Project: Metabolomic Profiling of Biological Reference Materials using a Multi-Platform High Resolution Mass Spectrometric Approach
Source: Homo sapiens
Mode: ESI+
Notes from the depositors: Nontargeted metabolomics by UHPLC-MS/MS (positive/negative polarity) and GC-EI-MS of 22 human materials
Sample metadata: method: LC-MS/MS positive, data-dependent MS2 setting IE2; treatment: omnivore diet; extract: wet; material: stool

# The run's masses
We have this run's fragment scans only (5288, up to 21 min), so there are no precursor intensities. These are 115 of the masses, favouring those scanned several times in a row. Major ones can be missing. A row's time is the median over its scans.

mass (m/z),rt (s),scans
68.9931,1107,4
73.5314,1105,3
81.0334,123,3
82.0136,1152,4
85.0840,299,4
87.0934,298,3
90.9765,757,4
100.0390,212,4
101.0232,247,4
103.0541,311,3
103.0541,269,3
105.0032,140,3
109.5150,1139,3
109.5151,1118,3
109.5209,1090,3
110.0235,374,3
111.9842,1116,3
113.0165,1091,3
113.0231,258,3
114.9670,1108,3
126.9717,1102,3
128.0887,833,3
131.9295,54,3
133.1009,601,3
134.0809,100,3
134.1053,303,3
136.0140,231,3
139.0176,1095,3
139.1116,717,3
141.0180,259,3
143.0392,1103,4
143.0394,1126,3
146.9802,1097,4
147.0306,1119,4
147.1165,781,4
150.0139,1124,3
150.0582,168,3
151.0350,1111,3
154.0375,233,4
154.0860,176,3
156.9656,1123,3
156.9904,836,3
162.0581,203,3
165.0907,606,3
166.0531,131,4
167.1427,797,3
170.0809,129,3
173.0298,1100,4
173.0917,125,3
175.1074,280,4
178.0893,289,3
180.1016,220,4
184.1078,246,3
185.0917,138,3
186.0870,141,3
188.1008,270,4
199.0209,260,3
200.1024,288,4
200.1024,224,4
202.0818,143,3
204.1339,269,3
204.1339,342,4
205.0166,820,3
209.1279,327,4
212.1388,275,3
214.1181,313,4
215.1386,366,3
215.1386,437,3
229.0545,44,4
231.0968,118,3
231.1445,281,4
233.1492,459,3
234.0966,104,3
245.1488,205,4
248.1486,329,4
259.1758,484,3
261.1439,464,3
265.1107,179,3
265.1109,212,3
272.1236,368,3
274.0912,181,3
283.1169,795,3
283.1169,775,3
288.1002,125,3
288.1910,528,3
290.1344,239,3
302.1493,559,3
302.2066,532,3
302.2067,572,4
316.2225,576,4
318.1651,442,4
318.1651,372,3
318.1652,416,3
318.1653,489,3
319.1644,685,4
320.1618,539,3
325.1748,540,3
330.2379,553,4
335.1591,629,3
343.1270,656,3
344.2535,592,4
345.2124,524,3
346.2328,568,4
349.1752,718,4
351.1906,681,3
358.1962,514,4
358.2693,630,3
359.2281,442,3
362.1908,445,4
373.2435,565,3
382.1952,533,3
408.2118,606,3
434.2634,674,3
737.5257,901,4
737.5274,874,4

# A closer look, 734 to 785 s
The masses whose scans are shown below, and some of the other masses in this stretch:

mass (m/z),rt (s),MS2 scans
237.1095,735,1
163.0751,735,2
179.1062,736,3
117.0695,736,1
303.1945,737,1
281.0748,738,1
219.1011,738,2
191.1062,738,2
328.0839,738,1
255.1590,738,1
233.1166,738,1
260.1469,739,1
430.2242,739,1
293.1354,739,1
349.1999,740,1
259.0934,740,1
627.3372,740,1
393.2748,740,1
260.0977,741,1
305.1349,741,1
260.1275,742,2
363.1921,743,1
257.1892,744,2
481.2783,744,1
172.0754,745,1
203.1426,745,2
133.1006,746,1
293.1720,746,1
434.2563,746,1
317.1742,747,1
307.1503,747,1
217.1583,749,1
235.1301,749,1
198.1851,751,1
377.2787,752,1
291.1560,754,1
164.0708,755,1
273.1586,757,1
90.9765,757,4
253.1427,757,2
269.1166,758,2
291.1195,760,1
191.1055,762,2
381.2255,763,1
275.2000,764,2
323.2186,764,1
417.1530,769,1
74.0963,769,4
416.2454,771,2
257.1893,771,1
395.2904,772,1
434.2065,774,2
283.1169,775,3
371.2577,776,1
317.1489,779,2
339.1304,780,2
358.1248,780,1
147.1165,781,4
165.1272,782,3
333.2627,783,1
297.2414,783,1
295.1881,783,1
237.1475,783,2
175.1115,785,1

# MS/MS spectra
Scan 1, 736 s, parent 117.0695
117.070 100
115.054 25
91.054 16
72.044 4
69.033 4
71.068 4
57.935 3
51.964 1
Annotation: Composition C9H9+; not identified further.

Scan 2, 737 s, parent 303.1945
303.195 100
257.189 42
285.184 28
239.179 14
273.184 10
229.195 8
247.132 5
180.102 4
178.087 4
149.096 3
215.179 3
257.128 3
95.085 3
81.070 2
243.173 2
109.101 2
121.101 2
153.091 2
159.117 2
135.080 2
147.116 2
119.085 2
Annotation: Composition C19H27O3+; not identified further.
Peaks: 81.070 C6H9+; 95.085 C7H11+; 109.101 C8H13+ loss of C11H14O3; 119.085 C9H11+ loss of C10H16O3; 121.101 C9H13+ loss of C10H14O3; 135.080 C9H11O+ loss of C10H16O2; 147.116 C11H15+ loss of C8H12O3; 149.096 C10H13O+ loss of C9H14O2; 153.091 C9H13O2+ loss of C10H14O; 159.117 C12H15+ loss of C7H12O3; 215.179 C16H23+ loss of C3H4O3; 229.195 C17H25+ loss of C2H2O3; 239.179 C18H23+ loss of CH2O2 + H2O; 243.173 C17H23O+ loss of C2H4O2; 247.132 C15H19O3+ loss of C4H8; 257.189 C18H25O+ loss of CH2O2; 273.184 C18H25O2+ loss of CH2O; 285.184 C19H25O2+ loss of H2O; 303.195 C19H27O3+ precursor

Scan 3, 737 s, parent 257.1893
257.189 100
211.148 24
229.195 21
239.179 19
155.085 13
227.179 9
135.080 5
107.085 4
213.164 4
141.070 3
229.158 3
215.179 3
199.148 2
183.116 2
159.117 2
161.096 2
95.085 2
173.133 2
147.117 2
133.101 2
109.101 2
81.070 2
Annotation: Composition C18H25O+; not identified further.
Peaks: 81.070 C6H9+ loss of C12H16O; 95.085 C7H11+ loss of C11H14O; 107.085 C8H11+ loss of C10H14O; 109.101 C8H13+ loss of C10H12O; 133.101 C10H13+ loss of C8H12O; 135.080 C9H11O+ loss of C9H14; 141.070 C11H9+ loss of C7H16O; 147.117 C11H15+ loss of C7H10O; 155.085 C12H11+ loss of C6H14O; 159.117 C12H15+ loss of C6H10O; 161.096 C11H13O+ loss of C7H12; 173.133 C13H17+ loss of C5H8O; 183.116 C14H15+ loss of C4H10O; 199.148 C15H19+ loss of C3H6O; 211.148 C16H19+ loss of C2H6O; 213.164 C16H21+ loss of C2H4O; 215.179 C16H23+ loss of C2H2O; 227.179 C17H23+ loss of CH2O; 229.158 C16H21O+ loss of C2H4; 229.195 C17H25+ loss of CO; 239.179 C18H23+ loss of H2O; 257.189 C18H25O+ precursor

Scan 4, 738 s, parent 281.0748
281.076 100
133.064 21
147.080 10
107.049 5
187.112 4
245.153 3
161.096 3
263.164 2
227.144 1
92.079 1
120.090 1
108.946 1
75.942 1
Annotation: Fragments with one fitting formula: 107.049 C7H7O+. Candidate ion formulas, none certain: C15H18ClOS+, score 0.10.

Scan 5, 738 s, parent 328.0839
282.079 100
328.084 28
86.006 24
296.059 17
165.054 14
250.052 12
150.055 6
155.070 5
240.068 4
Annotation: Ion C14H18NO6S+, likely [M+H]+ of C14H17NO6S; structure open.
Peaks: 86.006 C3H4NS+; 150.055 C8H8NO2+ loss of C6H10O4S; 155.070 C8H11O3+ loss of C6H7NO3S; 165.054 C9H9O3+ loss of C5H9NO3S; 240.068 C11H14NO3S+ loss of C3H4O3; 282.079 C13H16NO4S+ loss of CH2O2; 296.059 C13H14NO5S+ loss of CH4O; 328.084 C14H18NO6S+ precursor

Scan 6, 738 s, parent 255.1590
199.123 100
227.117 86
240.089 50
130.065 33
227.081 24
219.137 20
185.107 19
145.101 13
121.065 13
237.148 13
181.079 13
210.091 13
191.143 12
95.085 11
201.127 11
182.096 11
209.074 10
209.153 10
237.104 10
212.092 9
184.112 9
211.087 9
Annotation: Precursor loses H2O to 237.148, 2 H2O to 219.137, 3 H2O to 201.127, CH2O2 + H2O to 191.143. Fragments with one fitting formula: 130.065 C9H8N+, 121.065 C8H9O+, 95.085 C7H11+. Possible markers: 130.065 (indole methylene).

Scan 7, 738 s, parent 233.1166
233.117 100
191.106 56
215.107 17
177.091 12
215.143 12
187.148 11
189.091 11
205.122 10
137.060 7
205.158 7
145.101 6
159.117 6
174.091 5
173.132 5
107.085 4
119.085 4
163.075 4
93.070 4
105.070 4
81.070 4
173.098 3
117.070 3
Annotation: Composition C14H17O3+; not identified further.
Peaks: 81.070 C6H9+ loss of C8H8O3; 93.070 C7H9+ loss of C7H8O3; 105.070 C8H9+ loss of C6H8O3; 107.085 C8H11+ loss of C6H6O3; 117.070 C9H9+ loss of C5H8O3; 119.085 C9H11+ loss of C5H6O3; 137.060 C8H9O2+ loss of C6H8O; 145.101 C11H13+ loss of C3H4O3; 159.117 C12H15+ loss of C2H2O3; 163.075 C10H11O2+ loss of C4H6O; 177.091 C11H13O2+ loss of C3H4O; 189.091 C12H13O2+ loss of C2H4O; 191.106 C12H15O2+ loss of C2H2O; 205.122 C13H17O2+ loss of CO; 215.107 C14H15O2+ loss of H2O; 233.117 C14H17O3+ precursor

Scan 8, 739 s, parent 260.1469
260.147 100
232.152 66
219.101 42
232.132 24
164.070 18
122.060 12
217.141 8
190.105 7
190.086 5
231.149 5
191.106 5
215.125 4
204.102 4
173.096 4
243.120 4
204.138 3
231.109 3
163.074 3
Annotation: Tentative composition C15H19N2O2+. The selected precursor is its M+1 isotope peak.

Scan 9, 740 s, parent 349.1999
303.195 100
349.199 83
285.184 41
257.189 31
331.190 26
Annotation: Ion C20H29O5+, likely [M+H]+ of C20H28O5; structure open.
Peaks: 257.189 C18H25O+ loss of C2H4O4; 285.184 C19H25O2+ loss of CH2O2 + H2O; 303.195 C19H27O3+ loss of CH2O2; 331.190 C20H27O4+ loss of H2O; 349.199 C20H29O5+ precursor
Possible structures for C20H28O5 [M+H]+ (probability): 0.14 Gibberellin A53, C=C1CC23CC1(O)CCC2C1(C)CCCC(C)(C(=O)O)C1C3C(=O)O; 0.09 C=C1C(=O)OC23CCC4C(C)(C(=O)O)CCCC4(C)C2CCC1(O)C3; 0.77 something else

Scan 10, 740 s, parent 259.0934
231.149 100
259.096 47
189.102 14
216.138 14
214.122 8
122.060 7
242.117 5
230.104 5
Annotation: Composition C13H16NaO4+; not identified further. Another ion of the same compound would help confirm this.

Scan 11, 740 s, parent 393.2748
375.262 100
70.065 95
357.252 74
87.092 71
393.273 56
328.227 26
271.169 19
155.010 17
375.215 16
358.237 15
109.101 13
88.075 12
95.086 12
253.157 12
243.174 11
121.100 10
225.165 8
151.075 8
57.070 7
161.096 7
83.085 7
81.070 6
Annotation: Ion C22H37N2O4+, likely [M+H]+ of C22H36N2O4; structure open.
Peaks: 57.070 C4H9+; 70.065 C4H8N+; 81.070 C6H9+; 83.085 C6H11+; 87.092 C4H11N2+; 88.075 C4H10NO+; 95.086 C7H11+; 109.101 C8H13+; 121.100 C9H13+; 151.075 C9H11O2+; 161.096 C11H13O+; 243.174 C17H23O+ loss of C5H14N2O3; 328.227 C21H30NO2+; 358.237 C22H32NO3+ loss of H2O + NH3; 375.262 C22H35N2O3+ loss of H2O; 393.273 C22H37N2O4+ precursor

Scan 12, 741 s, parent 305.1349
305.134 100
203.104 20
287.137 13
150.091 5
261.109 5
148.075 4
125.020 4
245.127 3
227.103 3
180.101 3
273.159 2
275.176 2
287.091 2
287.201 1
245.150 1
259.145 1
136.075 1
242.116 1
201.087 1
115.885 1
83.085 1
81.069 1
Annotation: Tentative composition C15H22NaO5+. This spectrum alone may not be enough to confirm it.
Peaks: 81.069 C6H9+; 83.085 C6H11+; 125.020 C4H6NaO3+ loss of C11H16O2; 201.087 C11H14NaO2+ loss of C4H8O3; 203.104 C11H16NaO2+ loss of C4H6O3; 227.103 C13H16NaO2+ loss of C2H6O3; 261.109 C13H18NaO4+ loss of C2H4O; 305.134 C15H22NaO5+ precursor

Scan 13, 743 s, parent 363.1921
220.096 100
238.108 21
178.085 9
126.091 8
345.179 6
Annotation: Ion C19H27N2O5+, likely [M+H]+ of C19H26N2O5; structure open.
Peaks: 126.091 C7H12NO+; 178.085 C10H12NO2+ loss of C9H15NO3; 220.096 C12H14NO3+ loss of C7H13NO2; 238.108 C12H16NO4+ loss of C7H11NO

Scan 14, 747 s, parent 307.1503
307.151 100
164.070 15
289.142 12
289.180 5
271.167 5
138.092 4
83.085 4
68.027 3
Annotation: Fragments with one fitting formula: 138.092 C8H12NO+, 83.085 C6H11+.

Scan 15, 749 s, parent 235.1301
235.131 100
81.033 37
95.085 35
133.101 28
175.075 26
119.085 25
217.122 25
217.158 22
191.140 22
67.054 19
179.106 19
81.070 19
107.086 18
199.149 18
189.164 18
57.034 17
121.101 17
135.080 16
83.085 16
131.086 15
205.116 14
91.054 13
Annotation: Tentative composition C12H20NaO3+. This spectrum alone may not be enough to confirm it.
Peaks: 57.034 C3H5O+ loss of C9H15NaO2; 67.054 C5H7+ loss of C7H13NaO3; 81.033 C5H5O+ loss of C7H15NaO2; 81.070 C6H9+ loss of C6H11NaO3; 83.085 C6H11+ loss of C6H9NaO3; 91.054 C7H7+; 95.085 C7H11+ loss of C5H9NaO3; 107.086 C8H11+ loss of C4H9NaO3; 119.085 C9H11+; 121.101 C9H13+ loss of C3H7NaO3; 131.086 C10H11+; 133.101 C10H13+; 135.080 C9H11O+; 179.106 C11H15O2+; 191.140 C11H20NaO+ loss of CO2; 235.131 C12H20NaO3+ precursor

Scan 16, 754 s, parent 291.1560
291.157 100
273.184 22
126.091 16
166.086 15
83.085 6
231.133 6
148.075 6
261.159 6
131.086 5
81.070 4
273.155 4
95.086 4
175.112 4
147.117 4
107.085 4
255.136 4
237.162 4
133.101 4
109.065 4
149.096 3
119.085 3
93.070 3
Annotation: Composition C15H24NaO4+; not identified further. Another ion of the same compound would help confirm this.

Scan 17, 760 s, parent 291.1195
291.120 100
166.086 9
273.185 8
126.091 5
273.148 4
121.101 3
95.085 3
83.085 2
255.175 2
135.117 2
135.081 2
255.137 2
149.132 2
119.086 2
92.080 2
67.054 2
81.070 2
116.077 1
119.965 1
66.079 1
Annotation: Fragments with one fitting formula: 149.132 C11H17+, 135.117 C10H15+, 135.081 C9H11O+, 126.091 C7H12NO+, 121.101 C9H13+, 119.086 C9H11+, 95.085 C7H11+, 83.085 C6H11+, 81.070 C6H9+, 67.054 C5H7+.

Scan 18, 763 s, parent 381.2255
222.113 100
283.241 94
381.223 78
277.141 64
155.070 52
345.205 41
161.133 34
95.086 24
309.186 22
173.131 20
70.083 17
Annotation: Precursor loses 2 H2O to 345.205. Fragments with one fitting formula: 161.133 C12H17+, 155.070 C8H11O3+.

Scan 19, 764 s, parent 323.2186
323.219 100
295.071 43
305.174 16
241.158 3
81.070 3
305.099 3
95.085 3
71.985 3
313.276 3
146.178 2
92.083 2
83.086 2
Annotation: Fragments with one fitting formula: 95.085 C7H11+, 81.070 C6H9+.

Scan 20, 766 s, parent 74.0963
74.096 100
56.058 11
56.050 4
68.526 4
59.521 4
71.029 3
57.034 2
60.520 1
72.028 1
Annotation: Tentative composition C4H12N+.

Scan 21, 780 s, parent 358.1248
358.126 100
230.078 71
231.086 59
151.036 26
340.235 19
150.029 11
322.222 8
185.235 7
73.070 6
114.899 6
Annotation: Tentative composition C17H21NNaO6+. Another ion of the same compound would help confirm this.
Peaks: 151.036 C6H8NaO3+; 230.078 C11H13NNaO3+ loss of C6H8O3; 231.086 C10H15O6+ loss of C7H6NNa; 358.126 C17H21NNaO6+ precursor

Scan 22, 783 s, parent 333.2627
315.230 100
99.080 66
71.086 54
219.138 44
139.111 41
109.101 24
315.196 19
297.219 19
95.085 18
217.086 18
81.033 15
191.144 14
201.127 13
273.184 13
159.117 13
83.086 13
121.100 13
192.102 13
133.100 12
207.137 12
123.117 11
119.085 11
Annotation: Tentative composition C18H37O5+.
Peaks: 71.086 C5H11+; 81.033 C5H5O+; 83.086 C6H11+; 95.085 C7H11+; 99.080 C6H11O+; 109.101 C8H13+; 119.085 C9H11+; 121.100 C9H13+; 123.117 C9H15+; 133.100 C10H13+; 139.111 C9H15O+; 159.117 C12H15+

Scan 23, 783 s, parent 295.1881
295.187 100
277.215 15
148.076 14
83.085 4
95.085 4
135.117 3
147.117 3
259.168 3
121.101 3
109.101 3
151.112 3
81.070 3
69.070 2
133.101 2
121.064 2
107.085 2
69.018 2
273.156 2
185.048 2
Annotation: Precursor loses 2 H2O to 259.168. Fragments with one fitting formula: 121.101 C9H13+, 121.064 C8H9O+, 109.101 C8H13+, 95.085 C7H11+, 83.085 C6H11+, 81.070 C6H9+, 69.070 C5H9+.

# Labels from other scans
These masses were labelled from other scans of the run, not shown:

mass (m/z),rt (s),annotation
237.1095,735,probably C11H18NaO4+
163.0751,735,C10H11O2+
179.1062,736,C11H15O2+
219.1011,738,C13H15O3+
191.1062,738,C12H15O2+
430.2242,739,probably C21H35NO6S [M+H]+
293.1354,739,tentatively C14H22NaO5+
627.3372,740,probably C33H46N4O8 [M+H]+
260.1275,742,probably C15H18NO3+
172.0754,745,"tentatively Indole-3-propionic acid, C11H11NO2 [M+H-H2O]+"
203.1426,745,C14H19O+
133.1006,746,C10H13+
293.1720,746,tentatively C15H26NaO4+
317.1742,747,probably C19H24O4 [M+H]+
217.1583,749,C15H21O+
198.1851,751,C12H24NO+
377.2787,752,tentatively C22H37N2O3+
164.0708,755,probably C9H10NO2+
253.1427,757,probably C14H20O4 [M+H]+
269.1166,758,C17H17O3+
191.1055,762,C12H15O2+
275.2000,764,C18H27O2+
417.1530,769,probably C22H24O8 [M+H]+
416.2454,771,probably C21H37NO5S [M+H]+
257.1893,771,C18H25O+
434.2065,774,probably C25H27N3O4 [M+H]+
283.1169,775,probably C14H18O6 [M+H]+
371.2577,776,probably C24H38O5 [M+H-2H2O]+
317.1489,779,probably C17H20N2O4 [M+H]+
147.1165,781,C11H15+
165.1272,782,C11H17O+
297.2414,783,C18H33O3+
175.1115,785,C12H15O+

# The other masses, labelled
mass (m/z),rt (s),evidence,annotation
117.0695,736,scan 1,probably C9H9+
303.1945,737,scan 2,C19H27O3+
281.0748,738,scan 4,unassigned
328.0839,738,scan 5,probably C14H17NO6S [M+H]+
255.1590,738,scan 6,unassigned
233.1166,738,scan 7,C14H17O3+
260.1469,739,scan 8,perhaps an isotope peak of C15H19N2O2+
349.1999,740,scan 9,probably C20H28O5 [M+H]+
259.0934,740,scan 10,probably C13H16NaO4+
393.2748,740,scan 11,probably C22H36N2O4 [M+H]+
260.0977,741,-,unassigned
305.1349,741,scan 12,tentatively C15H22NaO5+
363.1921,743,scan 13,probably C19H26N2O5 [M+H]+
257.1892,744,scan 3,C18H25O+
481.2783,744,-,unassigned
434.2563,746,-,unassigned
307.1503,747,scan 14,unassigned
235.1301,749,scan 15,tentatively C12H20NaO3+
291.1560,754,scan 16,probably C15H24NaO4+
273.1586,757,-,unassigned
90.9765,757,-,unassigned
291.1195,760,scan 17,unassigned
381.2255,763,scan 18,unassigned
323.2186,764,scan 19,unassigned
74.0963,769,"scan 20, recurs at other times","tentatively C4H12N+ (perhaps background, or a peak's tail)"
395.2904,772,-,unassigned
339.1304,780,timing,probably [M+Na]+ of the molecule that gives 317.1489 (C17H20N2O4)
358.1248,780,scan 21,tentatively C17H21NNaO6+
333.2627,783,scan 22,tentatively C18H37O5+
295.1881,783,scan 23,unassigned
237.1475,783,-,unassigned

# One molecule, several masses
- At 779 s, 2 masses probably come from one molecule, C17H20N2O4: 317.1489 [M+H]+ and 339.1304 [M+Na]+.